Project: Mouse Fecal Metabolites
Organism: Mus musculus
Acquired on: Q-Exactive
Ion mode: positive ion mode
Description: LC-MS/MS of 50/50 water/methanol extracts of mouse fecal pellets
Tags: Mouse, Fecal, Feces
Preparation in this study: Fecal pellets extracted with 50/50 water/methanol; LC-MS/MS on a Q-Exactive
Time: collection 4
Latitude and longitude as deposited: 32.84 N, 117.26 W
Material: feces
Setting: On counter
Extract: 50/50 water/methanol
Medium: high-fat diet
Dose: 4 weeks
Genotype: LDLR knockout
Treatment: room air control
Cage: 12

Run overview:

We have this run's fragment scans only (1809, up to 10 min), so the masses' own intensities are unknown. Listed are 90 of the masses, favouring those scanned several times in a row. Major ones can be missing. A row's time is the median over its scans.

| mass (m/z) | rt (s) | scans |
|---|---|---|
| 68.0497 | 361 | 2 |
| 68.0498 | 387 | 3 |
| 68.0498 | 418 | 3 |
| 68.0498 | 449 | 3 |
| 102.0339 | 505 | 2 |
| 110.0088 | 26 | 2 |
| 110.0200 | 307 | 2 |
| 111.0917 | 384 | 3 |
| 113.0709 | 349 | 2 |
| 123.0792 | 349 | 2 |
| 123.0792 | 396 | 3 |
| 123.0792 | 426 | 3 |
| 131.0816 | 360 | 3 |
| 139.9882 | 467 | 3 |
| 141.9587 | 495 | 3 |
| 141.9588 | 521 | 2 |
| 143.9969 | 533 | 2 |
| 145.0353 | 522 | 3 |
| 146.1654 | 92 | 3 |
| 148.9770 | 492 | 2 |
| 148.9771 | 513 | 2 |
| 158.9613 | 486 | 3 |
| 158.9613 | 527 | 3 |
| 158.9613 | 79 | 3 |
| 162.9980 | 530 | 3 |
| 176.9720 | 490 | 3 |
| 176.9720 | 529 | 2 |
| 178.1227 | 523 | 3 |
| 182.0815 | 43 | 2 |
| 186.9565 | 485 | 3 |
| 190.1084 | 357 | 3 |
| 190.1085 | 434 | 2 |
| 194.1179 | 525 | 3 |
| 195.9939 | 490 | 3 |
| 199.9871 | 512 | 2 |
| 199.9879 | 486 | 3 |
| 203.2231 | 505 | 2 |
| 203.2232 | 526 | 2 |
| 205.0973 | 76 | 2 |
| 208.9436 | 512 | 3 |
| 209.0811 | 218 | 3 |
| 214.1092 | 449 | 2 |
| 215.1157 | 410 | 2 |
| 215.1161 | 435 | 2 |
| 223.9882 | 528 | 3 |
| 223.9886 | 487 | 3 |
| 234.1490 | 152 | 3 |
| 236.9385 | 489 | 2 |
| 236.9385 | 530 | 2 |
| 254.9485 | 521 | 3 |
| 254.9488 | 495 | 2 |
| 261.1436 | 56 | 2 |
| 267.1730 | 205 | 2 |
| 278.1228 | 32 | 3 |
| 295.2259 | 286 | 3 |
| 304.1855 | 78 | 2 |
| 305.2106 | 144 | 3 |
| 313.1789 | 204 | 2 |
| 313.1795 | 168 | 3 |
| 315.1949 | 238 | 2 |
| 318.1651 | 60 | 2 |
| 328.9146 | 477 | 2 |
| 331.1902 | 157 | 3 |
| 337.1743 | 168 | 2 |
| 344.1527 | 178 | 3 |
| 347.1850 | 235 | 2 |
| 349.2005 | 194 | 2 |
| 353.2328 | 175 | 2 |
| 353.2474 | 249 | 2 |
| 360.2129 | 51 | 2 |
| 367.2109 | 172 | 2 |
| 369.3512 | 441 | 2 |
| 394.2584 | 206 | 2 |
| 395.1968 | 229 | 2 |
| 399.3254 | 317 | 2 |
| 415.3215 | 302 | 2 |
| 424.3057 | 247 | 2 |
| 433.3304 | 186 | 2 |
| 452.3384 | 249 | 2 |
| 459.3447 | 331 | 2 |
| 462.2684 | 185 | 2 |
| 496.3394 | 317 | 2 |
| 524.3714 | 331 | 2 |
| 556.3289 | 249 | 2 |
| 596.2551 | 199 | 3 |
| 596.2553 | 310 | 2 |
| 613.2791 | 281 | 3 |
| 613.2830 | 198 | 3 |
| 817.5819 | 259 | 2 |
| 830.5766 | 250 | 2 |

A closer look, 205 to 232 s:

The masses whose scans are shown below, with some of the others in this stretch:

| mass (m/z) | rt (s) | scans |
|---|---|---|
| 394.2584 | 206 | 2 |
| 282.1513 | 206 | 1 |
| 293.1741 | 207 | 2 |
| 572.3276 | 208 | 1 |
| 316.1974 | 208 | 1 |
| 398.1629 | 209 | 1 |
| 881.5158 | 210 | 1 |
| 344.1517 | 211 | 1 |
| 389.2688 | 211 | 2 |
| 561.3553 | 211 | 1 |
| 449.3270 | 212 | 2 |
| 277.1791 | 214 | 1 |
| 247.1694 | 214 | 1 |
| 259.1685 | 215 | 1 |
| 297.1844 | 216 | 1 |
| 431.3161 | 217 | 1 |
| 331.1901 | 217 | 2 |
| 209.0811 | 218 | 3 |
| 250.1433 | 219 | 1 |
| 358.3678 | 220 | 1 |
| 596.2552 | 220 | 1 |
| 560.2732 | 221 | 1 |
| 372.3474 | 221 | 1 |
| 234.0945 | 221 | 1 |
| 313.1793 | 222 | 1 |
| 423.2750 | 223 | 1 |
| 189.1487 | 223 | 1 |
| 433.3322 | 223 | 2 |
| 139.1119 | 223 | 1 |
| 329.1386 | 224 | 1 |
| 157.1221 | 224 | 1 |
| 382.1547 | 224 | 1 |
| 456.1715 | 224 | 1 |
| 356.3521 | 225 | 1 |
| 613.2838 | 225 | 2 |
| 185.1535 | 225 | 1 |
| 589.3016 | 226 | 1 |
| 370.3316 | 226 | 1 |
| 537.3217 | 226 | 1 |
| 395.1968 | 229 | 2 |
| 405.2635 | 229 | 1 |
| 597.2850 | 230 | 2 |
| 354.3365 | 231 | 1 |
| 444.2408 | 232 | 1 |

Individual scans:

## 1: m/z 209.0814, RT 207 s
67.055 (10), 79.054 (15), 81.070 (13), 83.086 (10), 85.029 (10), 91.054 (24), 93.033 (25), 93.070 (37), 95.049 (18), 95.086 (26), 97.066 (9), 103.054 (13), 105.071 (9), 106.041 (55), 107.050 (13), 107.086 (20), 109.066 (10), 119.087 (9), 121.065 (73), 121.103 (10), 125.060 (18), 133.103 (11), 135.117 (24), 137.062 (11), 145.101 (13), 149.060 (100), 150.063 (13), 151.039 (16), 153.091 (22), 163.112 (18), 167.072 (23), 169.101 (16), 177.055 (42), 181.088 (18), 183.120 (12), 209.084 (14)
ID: Composition C11H13O4+; not identified further.
Annotated peaks: 177.055 C10H9O3+ (loss of CH4O); 153.091 C9H13O2+ (loss of C2O2); 151.039 C8H7O3+ (loss of C3H6O); 149.060 C9H9O2+ (loss of C2H4O2); 125.060 C7H9O2+ (loss of C4H4O2); 121.065 C8H9O+ (loss of C3H4O3); 107.086 C8H11+; 107.050 C7H7O+; 106.041 C7H6O+•; 103.054 C8H7+; 97.066 C6H9O+; 95.086 C7H11+; 95.049 C6H7O+; 93.070 C7H9+; 93.033 C6H5O+; 91.054 C7H7+; 85.029 C4H5O2+; 81.070 C6H9+; 79.054 C6H7+; 67.055 C5H7+

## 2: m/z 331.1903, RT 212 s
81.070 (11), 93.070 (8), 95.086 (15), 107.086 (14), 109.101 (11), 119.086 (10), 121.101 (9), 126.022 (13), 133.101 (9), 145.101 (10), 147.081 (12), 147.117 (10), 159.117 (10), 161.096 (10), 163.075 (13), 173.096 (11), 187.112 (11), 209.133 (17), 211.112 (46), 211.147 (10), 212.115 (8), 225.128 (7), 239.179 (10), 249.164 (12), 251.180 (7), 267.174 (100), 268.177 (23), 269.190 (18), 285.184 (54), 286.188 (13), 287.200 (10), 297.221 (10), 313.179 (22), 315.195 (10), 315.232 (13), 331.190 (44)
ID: Composition C20H27O4+; not identified further.
Annotated peaks: 331.190 precursor; 313.179 C20H25O3+ (loss of H2O); 287.200 C19H27O2+ (loss of CO2); 285.184 C19H25O2+ (loss of CH2O2); 269.190 C19H25O+ (loss of CH2O3); 267.174 C19H23O+ (loss of CH2O2 + H2O); 251.180 C19H23+ (loss of CH4O4); 249.164 C19H21+; 239.179 C18H23+ (loss of C2H4O4); 225.128 C16H17O+; 211.147 C16H19+; 211.112 C15H15O+; 209.133 C16H17+; 187.112 C13H15O+; 173.096 C12H13O+; 163.075 C10H11O2+; 161.096 C11H13O+; 159.117 C12H15+; 147.117 C11H15+; 147.081 C10H11O+; 145.101 C11H13+; 133.101 C10H13+; 119.086 C9H11+; 109.101 C8H13+; 107.086 C8H11+; 95.086 C7H11+; 93.070 C7H9+; 81.070 C6H9+

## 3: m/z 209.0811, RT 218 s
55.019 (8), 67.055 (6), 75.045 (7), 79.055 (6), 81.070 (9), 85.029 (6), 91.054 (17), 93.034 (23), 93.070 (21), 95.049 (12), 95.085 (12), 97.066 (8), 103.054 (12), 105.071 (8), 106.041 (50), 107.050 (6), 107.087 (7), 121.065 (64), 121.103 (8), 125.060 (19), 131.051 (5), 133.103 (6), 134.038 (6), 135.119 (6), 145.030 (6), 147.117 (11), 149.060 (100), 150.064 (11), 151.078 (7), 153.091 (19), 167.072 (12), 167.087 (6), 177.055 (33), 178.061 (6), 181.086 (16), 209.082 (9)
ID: Composition C11H13O4+; not identified further.
Annotated peaks: 209.082 precursor; 181.086 C10H13O3+ (loss of CO); 177.055 C10H9O3+ (loss of CH4O); 153.091 C9H13O2+ (loss of C2O2); 149.060 C9H9O2+ (loss of C2H4O2); 125.060 C7H9O2+ (loss of C4H4O2); 121.065 C8H9O+ (loss of C3H4O3); 107.087 C8H11+; 107.050 C7H7O+; 106.041 C7H6O+•; 103.054 C8H7+; 97.066 C6H9O+; 95.085 C7H11+; 95.049 C6H7O+; 93.070 C7H9+; 93.034 C6H5O+; 91.054 C7H7+; 85.029 C4H5O2+; 81.070 C6H9+; 79.055 C6H7+; 75.045 C3H7O2+; 67.055 C5H7+; 55.019 C3H3O+

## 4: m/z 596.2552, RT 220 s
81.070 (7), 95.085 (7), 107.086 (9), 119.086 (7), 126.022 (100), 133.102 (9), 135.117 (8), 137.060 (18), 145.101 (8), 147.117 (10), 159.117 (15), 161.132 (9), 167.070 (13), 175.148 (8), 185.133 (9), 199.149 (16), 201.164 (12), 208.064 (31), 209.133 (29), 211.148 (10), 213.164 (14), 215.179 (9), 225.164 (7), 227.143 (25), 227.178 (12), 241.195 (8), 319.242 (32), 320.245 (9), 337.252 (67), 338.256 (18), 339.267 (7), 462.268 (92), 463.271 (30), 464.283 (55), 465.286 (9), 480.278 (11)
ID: Tentatively 3-Sulfocholyltaurine, CC(CCC(=O)NCCS(=O)(=O)O)C1CCC2C3C(O)CC4CC(OS(=O)(=O)O)CCC4(C)C3CC(O)C12C or a related isomer (C26H45NO10S2, [M+H]+). Likely class: Steroids and steroid derivatives.
Chance of each structure for C26H45NO10S2 [M+H]+: 3-Sulfocholyltaurine, CC(CCC(=O)NCCS(=O)(=O)O)C1CCC2C3C(O)CC4CC(OS(=O)(=O)O)CCC4(C)C3CC(O)C12C, p=0.17; CC(CCC(=O)NCCS(=O)(=O)O)C1CCC2C3C(OS(=O)(=O)O)CC4CC(O)CCC4(C)C3CC(O)C12C, p=0.09; CC(CCC(=O)NCCS(=O)(=O)O)C1CCC2C3C(OS(=O)(=O)O)C(O)C4CC(O)CCC4(C)C3CCC12C, p=0.05; not listed, p=0.69
Annotated peaks: 464.283 C22H42NO9+; 339.267 C24H35O+; 337.252 C24H33O+; 319.242 C24H31+; 241.195 C18H25+; 227.178 C17H23+; 227.143 C16H19O+; 225.164 C17H21+; 215.179 C16H23+; 213.164 C16H21+; 211.148 C16H19+; 209.133 C16H17+; 208.064 C7H14NO4S+; 201.164 C15H21+; 199.149 C15H19+; 185.133 C14H17+; 175.148 C13H19+; 167.070 C9H11O3+; 161.132 C12H17+; 159.117 C12H15+; 147.117 C11H15+; 145.101 C11H13+; 137.060 C8H9O2+; 135.117 C10H15+; 133.102 C10H13+; 126.022 C2H8NO3S+; 119.086 C9H11+; 107.086 C8H11+; 95.085 C7H11+; 81.070 C6H9+

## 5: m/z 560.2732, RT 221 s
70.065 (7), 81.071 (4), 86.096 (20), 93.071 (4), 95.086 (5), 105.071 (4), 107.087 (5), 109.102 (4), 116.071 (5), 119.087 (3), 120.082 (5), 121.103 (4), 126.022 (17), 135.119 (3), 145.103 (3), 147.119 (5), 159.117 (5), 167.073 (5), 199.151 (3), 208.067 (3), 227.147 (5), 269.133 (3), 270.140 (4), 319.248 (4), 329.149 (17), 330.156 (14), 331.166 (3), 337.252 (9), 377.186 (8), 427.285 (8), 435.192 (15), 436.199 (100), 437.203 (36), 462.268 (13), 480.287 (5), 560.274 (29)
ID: Tentative composition C27H46NO7S2+. This scan alone may not settle the call.
Annotated peaks: 560.274 precursor; 427.285 C24H43O4S+; 337.252 C24H33O+; 227.147 C13H23OS+; 159.117 C12H15+; 126.022 C2H8NO3S+; 120.082 C8H10N+; 116.071 C5H10NO2+; 109.102 C8H13+; 107.087 C8H11+; 105.071 C8H9+; 95.086 C7H11+; 93.071 C7H9+; 86.096 C5H12N+; 70.065 C4H8N+

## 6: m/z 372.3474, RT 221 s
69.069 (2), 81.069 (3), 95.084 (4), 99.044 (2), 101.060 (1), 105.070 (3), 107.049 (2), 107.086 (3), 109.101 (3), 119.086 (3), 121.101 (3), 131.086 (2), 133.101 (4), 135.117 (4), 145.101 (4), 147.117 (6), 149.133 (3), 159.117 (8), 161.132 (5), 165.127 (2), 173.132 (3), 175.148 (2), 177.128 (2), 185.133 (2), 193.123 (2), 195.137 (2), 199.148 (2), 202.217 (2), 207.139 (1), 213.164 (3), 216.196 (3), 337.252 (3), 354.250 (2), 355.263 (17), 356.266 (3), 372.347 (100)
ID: Tentative composition C22H46NO3+.
Annotated peaks: 372.347 precursor; 216.196 C12H26NO2+; 202.217 C12H28NO+; 195.137 C12H19O2+; 177.128 C12H17O+; 175.148 C13H19+; 173.132 C13H17+; 165.127 C11H17O+; 161.132 C12H17+; 159.117 C12H15+; 149.133 C11H17+; 147.117 C11H15+; 145.101 C11H13+; 135.117 C10H15+; 133.101 C10H13+; 131.086 C10H11+; 119.086 C9H11+; 109.101 C8H13+; 107.086 C8H11+; 107.049 C7H7O+; 105.070 C8H9+; 101.060 C5H9O2+; 99.044 C5H7O2+; 95.084 C7H11+; 81.069 C6H9+; 69.069 C5H9+

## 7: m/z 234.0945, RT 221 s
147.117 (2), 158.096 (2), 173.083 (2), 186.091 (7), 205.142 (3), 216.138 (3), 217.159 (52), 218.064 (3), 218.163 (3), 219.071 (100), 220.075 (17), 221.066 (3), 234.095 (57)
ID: Tentative composition C13H16NOS+. The call may need more than this one scan.
Annotated peaks: 234.095 precursor; 219.071 C12H13NOS+•; 186.091 C12H12NO+ (loss of CH4S)

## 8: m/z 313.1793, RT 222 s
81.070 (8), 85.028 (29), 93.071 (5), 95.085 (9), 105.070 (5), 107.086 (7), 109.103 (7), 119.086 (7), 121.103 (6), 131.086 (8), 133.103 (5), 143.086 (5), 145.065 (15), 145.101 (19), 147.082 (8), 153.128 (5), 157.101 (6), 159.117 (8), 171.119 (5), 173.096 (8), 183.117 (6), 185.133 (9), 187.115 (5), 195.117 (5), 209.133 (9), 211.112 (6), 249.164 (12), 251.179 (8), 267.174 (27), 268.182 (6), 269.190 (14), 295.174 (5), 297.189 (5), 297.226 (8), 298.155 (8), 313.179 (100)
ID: Composition C20H25O3+; not identified further.
Annotated peaks: 313.179 precursor; 298.155 C19H22O3+•; 269.190 C19H25O+ (loss of CO2); 268.182 C19H24O+•; 267.174 C19H23O+ (loss of CH2O2); 251.179 C19H23+ (loss of CH2O3); 249.164 C19H21+ (loss of CH2O2 + H2O); 211.112 C15H15O+; 209.133 C16H17+; 195.117 C15H15+; 185.133 C14H17+; 183.117 C14H15+; 173.096 C12H13O+; 159.117 C12H15+; 157.101 C12H13+; 153.128 C10H17O+; 145.101 C11H13+; 145.065 C10H9O+; 143.086 C11H11+; 131.086 C10H11+; 119.086 C9H11+; 107.086 C8H11+; 105.070 C8H9+; 95.085 C7H11+; 93.071 C7H9+; 85.028 C4H5O2+; 81.070 C6H9+

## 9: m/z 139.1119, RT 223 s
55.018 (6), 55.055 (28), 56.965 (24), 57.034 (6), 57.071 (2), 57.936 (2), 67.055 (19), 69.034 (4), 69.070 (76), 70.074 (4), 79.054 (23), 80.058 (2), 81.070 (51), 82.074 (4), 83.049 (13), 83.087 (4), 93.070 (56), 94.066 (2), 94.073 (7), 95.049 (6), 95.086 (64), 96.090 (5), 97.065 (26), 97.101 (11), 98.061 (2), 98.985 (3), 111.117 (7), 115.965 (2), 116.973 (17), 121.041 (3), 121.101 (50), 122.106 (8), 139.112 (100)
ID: Composition C9H15O+; not identified further. May be an in-source fragment.
Annotated peaks: 139.112 precursor; 111.117 C8H15+ (loss of CO); 97.101 C7H13+ (loss of C2H2O); 97.065 C6H9O+ (loss of C3H6); 95.086 C7H11+ (loss of C2H4O); 95.049 C6H7O+ (loss of C3H8); 93.070 C7H9+ (loss of C2H6O); 83.087 C6H11+ (loss of C3H4O); 83.049 C5H7O+ (loss of C4H8); 81.070 C6H9+ (loss of C3H6O); 79.054 C6H7+ (loss of C3H8O); 69.070 C5H9+ (loss of C4H6O); 69.034 C4H5O+ (loss of C5H10); 67.055 C5H7+ (loss of C4H8O); 57.034 C3H5O+ (loss of C6H10); 55.055 C4H7+ (loss of C5H8O); 55.018 C3H3O+ (loss of C6H12)

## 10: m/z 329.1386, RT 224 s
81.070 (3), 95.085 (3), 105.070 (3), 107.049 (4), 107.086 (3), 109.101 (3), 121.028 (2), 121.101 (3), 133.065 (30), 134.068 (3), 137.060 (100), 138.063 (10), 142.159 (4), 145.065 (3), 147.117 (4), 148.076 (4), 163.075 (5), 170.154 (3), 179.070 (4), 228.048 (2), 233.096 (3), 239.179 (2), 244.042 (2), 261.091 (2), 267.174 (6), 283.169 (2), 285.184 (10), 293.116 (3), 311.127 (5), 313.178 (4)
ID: Likely formula C19H20O5 ([M+H]+, ion C19H21O5+).
Annotated peaks: 311.127 C19H19O4+ (loss of H2O); 179.070 C10H11O3+; 163.075 C10H11O2+; 137.060 C8H9O2+; 133.065 C9H9O+

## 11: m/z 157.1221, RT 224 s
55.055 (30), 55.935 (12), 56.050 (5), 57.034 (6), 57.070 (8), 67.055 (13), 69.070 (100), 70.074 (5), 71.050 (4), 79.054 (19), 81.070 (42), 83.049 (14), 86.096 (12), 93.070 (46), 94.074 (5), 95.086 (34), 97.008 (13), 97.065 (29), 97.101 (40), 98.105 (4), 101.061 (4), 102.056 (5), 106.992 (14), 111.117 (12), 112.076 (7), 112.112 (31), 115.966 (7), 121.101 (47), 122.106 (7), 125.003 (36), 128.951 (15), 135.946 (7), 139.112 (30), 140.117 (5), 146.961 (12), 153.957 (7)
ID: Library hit: 4S-Hydroxy-2E-nonenal; C9H16O2; [M+H]+; CCCCCC(O)C=CC=O. Class: Lipids and lipid-like molecules > Fatty Acyls.
Annotated peaks: 139.112 C9H15O+ (loss of H2O); 111.117 C8H15+ (loss of CH2O2); 101.061 C5H9O2+ from *CC(O)C=CC=O; 97.101 C7H13+ (loss of C2H4O2); 97.065 C6H9O+ (loss of C3H8O); 95.086 C7H11+ (loss of C2H6O2); 93.070 C7H9+; 83.049 C5H7O+ (loss of C4H10O); 81.070 C6H9+ (loss of C3H8O2); 79.054 C6H7+; 69.070 C5H9+ (loss of C4H8O2); 67.055 C5H7+ (loss of C4H10O2); 57.070 C4H9+ from *CCCC; 57.034 C3H5O+; 55.055 C4H7+

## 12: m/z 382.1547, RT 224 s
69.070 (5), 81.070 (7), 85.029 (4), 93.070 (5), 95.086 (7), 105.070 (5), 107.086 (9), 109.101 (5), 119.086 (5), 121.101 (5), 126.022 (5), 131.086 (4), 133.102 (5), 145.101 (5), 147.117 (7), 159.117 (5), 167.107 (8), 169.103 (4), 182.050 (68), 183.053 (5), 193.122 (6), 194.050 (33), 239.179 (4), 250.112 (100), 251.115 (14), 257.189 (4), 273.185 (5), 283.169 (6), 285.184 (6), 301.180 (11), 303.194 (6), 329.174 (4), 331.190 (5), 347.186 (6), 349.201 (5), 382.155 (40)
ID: [M+H]+ of C16H23N5O4S, probably CSc1nc(NCC=C(C)C)c2ncn(C3OC(CO)C(O)C3O)c2n1. Likely class: Purine nucleosides.
Chance of each structure for C16H23N5O4S [M+H]+: CSc1nc(NCC=C(C)C)c2ncn(C3OC(CO)C(O)C3O)c2n1, p=0.70; not listed, p=0.30
Annotated peaks: 382.155 precursor; 250.112 C11H16N5S+ from *n1cnc2c(NCC=C(C)C)nc(SC)nc21; 194.050 C7H8N5S+; 193.122 C12H17O2+; 182.050 C6H8N5S+; 167.107 C10H15O2+; 159.117 C12H15+; 147.117 C11H15+; 145.101 C11H13+; 133.102 C10H13+; 126.022 C2H8NO3S+; 119.086 C9H11+; 109.101 C8H13+; 107.086 C8H11+; 105.070 C8H9+; 95.086 C7H11+; 93.070 C7H9+; 85.029 C4H5O2+; 81.070 C6H9+; 69.070 C5H9+ from *CC=C(C)C

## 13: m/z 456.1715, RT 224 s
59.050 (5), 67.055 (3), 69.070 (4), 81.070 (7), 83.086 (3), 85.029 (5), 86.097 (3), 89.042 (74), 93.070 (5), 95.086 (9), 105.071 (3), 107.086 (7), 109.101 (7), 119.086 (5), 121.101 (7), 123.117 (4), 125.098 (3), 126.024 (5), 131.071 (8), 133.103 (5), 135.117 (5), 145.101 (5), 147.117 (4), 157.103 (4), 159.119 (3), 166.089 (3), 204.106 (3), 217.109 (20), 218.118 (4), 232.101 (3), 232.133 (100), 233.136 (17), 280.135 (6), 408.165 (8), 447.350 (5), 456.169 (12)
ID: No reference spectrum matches. Formula: undetermined. Low-mass fragments fit 145.101 C11H13+, 109.101 C8H13+, 107.086 C8H11+, 95.086 C7H11+, 81.070 C6H9+, 59.050 C3H7O+.

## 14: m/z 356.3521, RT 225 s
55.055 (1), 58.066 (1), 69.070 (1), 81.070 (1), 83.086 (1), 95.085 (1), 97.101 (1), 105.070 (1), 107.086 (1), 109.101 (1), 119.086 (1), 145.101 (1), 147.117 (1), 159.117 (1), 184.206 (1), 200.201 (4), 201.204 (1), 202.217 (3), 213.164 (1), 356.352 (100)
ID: Tentative composition C22H46NO2+.
Annotated peaks: 356.352 precursor; 202.217 C12H28NO+; 200.201 C12H26NO+; 184.206 C12H26N+; 147.117 C11H15+; 119.086 C9H11+; 109.101 C8H13+; 107.086 C8H11+; 105.070 C8H9+; 97.101 C7H13+; 95.085 C7H11+; 83.086 C6H11+; 81.070 C6H9+; 69.070 C5H9+; 58.066 C3H8N+; 55.055 C4H7+

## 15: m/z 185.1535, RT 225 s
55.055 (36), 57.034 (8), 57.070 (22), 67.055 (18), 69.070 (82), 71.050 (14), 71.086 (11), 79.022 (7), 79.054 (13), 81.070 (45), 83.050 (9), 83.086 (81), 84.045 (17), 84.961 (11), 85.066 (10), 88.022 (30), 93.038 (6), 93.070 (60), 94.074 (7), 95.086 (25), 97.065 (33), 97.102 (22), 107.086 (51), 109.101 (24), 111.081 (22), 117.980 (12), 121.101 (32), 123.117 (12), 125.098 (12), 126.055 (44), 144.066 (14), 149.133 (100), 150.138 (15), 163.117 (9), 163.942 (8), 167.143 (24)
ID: [M+H]+ of C11H20O2; probably delta-Undecalactone, CCCCCCC1CCCC(=O)O1 or a near isomer.
Chance of each structure: delta-Undecalactone, CCCCCCC1CCCC(=O)O1 as [M+H]+, p=0.15; 11-hydroxyundecanoic acid, O=C(O)CCCCCCCCCCO as [M+H-H2O]+, p=0.06; CCCCCCC1(C)CCC(=O)O1 as [M+H]+, p=0.04; not listed, p=0.75
Annotated peaks: 167.143 C11H19O+ (loss of H2O); 149.133 C11H17+ (loss of 2 H2O); 123.117 C9H15+ (loss of C2H6O2); 111.081 C7H11O+ (loss of C4H10O); 109.101 C8H13+ (loss of C3H8O2); 107.086 C8H11+; 97.102 C7H13+ (loss of C4H8O2); 97.065 C6H9O+ (loss of C5H12O); 95.086 C7H11+ (loss of C4H10O2); 93.070 C7H9+; 85.066 C5H9O+; 83.086 C6H11+; 83.050 C5H7O+; 81.070 C6H9+; 79.054 C6H7+; 71.086 C5H11+; 71.050 C4H7O+; 69.070 C5H9+; 67.055 C5H7+; 57.070 C4H9+; 57.034 C3H5O+; 55.055 C4H7+

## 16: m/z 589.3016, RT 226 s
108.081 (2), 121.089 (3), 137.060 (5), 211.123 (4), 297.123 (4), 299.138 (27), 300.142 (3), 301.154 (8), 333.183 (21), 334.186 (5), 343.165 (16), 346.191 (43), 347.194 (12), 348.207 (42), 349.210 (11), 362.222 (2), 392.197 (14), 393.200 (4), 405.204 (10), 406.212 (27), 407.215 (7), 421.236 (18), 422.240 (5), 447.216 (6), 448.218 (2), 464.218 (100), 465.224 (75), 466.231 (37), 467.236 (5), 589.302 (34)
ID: Likely formula C33H40N4O6 ([M+H]+, ion C33H41N4O6+). Likely class: Tetrapyrroles and derivatives.
Chance of each structure for C33H40N4O6 [M+H]+: CC=C1C(=CC2=NC(=Cc3[nH]c(CC4NC(=O)C(CC)=C4C)c(C)c3CCC(=O)O)C(CCC(=O)O)=C2C)NC(=O)C1C (in silico), p=0.10; not listed, p=0.90
Annotated peaks: 589.302 precursor; 466.231 C26H32N3O5+; 465.224 C28H33O6+; 464.218 C26H30N3O5+; 447.216 C28H31O5+; 406.212 C24H28N3O3+; 392.197 C23H26N3O3+; 348.207 C22H26N3O+; 346.191 C22H24N3O+; 343.165 C19H23N2O4+; 301.154 C17H21N2O3+; 299.138 C17H19N2O3+; 137.060 C8H9O2+

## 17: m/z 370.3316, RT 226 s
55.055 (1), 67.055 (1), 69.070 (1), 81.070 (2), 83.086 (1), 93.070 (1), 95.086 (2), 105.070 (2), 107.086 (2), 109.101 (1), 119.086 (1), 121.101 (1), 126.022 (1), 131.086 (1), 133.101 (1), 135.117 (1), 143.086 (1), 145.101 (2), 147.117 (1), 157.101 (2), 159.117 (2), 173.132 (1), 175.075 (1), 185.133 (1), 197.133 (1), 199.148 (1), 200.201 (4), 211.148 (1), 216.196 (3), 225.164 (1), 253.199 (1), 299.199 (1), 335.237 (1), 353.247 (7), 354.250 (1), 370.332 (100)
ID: Tentative composition C22H44NO3+.
Annotated peaks: 370.332 precursor; 216.196 C12H26NO2+; 200.201 C12H26NO+; 199.148 C15H19+; 185.133 C14H17+; 173.132 C13H17+; 159.117 C12H15+; 157.101 C12H13+; 147.117 C11H15+; 145.101 C11H13+; 143.086 C11H11+; 135.117 C10H15+; 133.101 C10H13+; 131.086 C10H11+; 119.086 C9H11+; 109.101 C8H13+; 107.086 C8H11+; 105.070 C8H9+; 95.086 C7H11+; 93.070 C7H9+; 83.086 C6H11+; 81.070 C6H9+; 69.070 C5H9+; 67.055 C5H7+; 55.055 C4H7+

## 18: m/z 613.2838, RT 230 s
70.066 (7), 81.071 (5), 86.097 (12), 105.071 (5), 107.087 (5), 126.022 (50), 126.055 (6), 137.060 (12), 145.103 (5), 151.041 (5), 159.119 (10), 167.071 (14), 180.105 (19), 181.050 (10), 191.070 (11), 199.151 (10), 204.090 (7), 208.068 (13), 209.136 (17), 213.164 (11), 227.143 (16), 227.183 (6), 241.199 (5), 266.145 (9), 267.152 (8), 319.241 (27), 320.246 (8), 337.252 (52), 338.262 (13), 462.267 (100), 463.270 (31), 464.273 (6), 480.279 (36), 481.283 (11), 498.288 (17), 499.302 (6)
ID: Elutes with scan 4, and together they fit one molecule, C26H45NO10S2, as [M+H]+ there and [M+NH4]+ here. Tentatively 3-Sulfocholyltaurine, CC(CCC(=O)NCCS(=O)(=O)O)C1CCC2C3C(O)CC4CC(OS(=O)(=O)O)CCC4(C)C3CC(O)C12C or a related isomer (C26H45NO10S2, [M+NH4]+). Likely class: Steroids and steroid derivatives.
Chance of each structure for C26H45NO10S2 [M+NH4]+: 3-Sulfocholyltaurine, CC(CCC(=O)NCCS(=O)(=O)O)C1CCC2C3C(O)CC4CC(OS(=O)(=O)O)CCC4(C)C3CC(O)C12C, p=0.28; CC(CCC(=O)NCCS(=O)(=O)O)C1CCC2C3C(OS(=O)(=O)O)CC4CC(O)CCC4(C)C3CC(O)C12C, p=0.14; CC(CCC(=O)NCCS(=O)(=O)O)C1CCC2C3C(O)CC4CC(O)CCC4(C)C3CC(OS(=O)(=O)O)C12C (in silico), p=0.03; not listed, p=0.55
Annotated peaks: 498.288 C23H48NO6S2+; 267.152 C14H23N2OS+; 241.199 C15H29S+; 227.183 C14H27S+; 227.143 C16H19O+; 213.164 C16H21+; 209.136 C13H21S+; 199.151 C12H23S+; 191.070 C11H11O3+; 181.050 C9H9O4+; 180.105 C7H18NO2S+; 167.071 C9H11O3+; 145.103 C8H17S+; 137.060 C8H9O2+; 126.055 C6H8NO2+; 126.022 C2H8NO3S+; 107.087 C8H11+; 86.097 C5H12N+; 81.071 C6H9+; 70.066 C4H8N+

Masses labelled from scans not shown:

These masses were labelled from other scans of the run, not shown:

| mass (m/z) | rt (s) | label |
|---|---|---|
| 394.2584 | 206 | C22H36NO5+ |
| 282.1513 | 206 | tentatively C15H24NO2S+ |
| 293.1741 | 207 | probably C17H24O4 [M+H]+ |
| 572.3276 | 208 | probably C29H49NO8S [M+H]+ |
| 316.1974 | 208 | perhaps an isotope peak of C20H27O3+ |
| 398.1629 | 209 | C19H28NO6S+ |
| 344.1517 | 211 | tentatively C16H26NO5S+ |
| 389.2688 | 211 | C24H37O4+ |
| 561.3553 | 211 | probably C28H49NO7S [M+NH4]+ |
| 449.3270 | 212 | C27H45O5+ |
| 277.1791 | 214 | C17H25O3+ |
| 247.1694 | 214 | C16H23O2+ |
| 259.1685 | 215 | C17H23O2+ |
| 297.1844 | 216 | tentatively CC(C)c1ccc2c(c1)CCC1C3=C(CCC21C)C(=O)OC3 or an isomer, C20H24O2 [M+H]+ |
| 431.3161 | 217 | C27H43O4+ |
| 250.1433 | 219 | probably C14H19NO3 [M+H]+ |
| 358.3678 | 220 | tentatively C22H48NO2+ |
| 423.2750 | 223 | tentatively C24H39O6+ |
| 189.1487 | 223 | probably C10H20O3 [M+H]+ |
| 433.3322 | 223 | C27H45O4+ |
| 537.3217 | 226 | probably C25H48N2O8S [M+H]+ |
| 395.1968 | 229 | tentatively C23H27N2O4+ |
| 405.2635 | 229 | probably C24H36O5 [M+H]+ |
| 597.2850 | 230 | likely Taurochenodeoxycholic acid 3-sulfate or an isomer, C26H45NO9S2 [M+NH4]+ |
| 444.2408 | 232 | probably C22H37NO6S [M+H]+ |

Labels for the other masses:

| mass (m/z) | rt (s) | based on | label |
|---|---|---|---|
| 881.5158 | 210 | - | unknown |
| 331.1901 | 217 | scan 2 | C20H27O4+ |
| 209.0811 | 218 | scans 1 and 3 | C11H13O4+ |
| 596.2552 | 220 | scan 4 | tentatively 3-Sulfocholyltaurine or an isomer, C26H45NO10S2 [M+H]+ |
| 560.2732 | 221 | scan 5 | tentatively C27H46NO7S2+ |
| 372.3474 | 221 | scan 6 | tentatively C22H46NO3+ |
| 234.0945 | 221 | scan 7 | tentatively C13H16NOS+ |
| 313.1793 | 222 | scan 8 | C20H25O3+ |
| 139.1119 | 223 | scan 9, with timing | probably [M+H-H2O]+ of the molecule that gives 157.1221 (putatively 4S-Hydroxy-2E-nonenal) |
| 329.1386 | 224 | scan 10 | probably C19H20O5 [M+H]+ |
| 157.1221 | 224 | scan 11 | putatively 4S-Hydroxy-2E-nonenal, C9H16O2 [M+H]+ |
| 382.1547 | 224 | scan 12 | likely CSc1nc(NCC=C(C)C)c2ncn(C3OC(CO)C(O)C3O)c2n1, C16H23N5O4S [M+H]+ |
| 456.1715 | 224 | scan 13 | unknown |
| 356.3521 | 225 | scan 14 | tentatively C22H46NO2+ |
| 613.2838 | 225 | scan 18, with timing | probably [M+NH4]+ of the molecule that gives 596.2552 (tentatively 3-Sulfocholyltaurine or an isomer) |
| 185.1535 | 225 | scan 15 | likely delta-Undecalactone or an isomer, C11H20O2 [M+H]+ |
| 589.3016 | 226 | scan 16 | probably C33H40N4O6 [M+H]+ |
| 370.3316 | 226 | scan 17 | tentatively C22H44NO3+ |
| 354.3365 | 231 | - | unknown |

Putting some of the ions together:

- At 220 s, 2 masses probably come from one molecule, tentatively 3-Sulfocholyltaurine or an isomer (C26H45NO10S2): 596.2552 [M+H]+ and 613.2838 [M+NH4]+.
- At 224 s, 2 masses probably come from one molecule, putatively 4S-Hydroxy-2E-nonenal (C9H16O2): 157.1221 [M+H]+ and 139.1119 [M+H-H2O]+.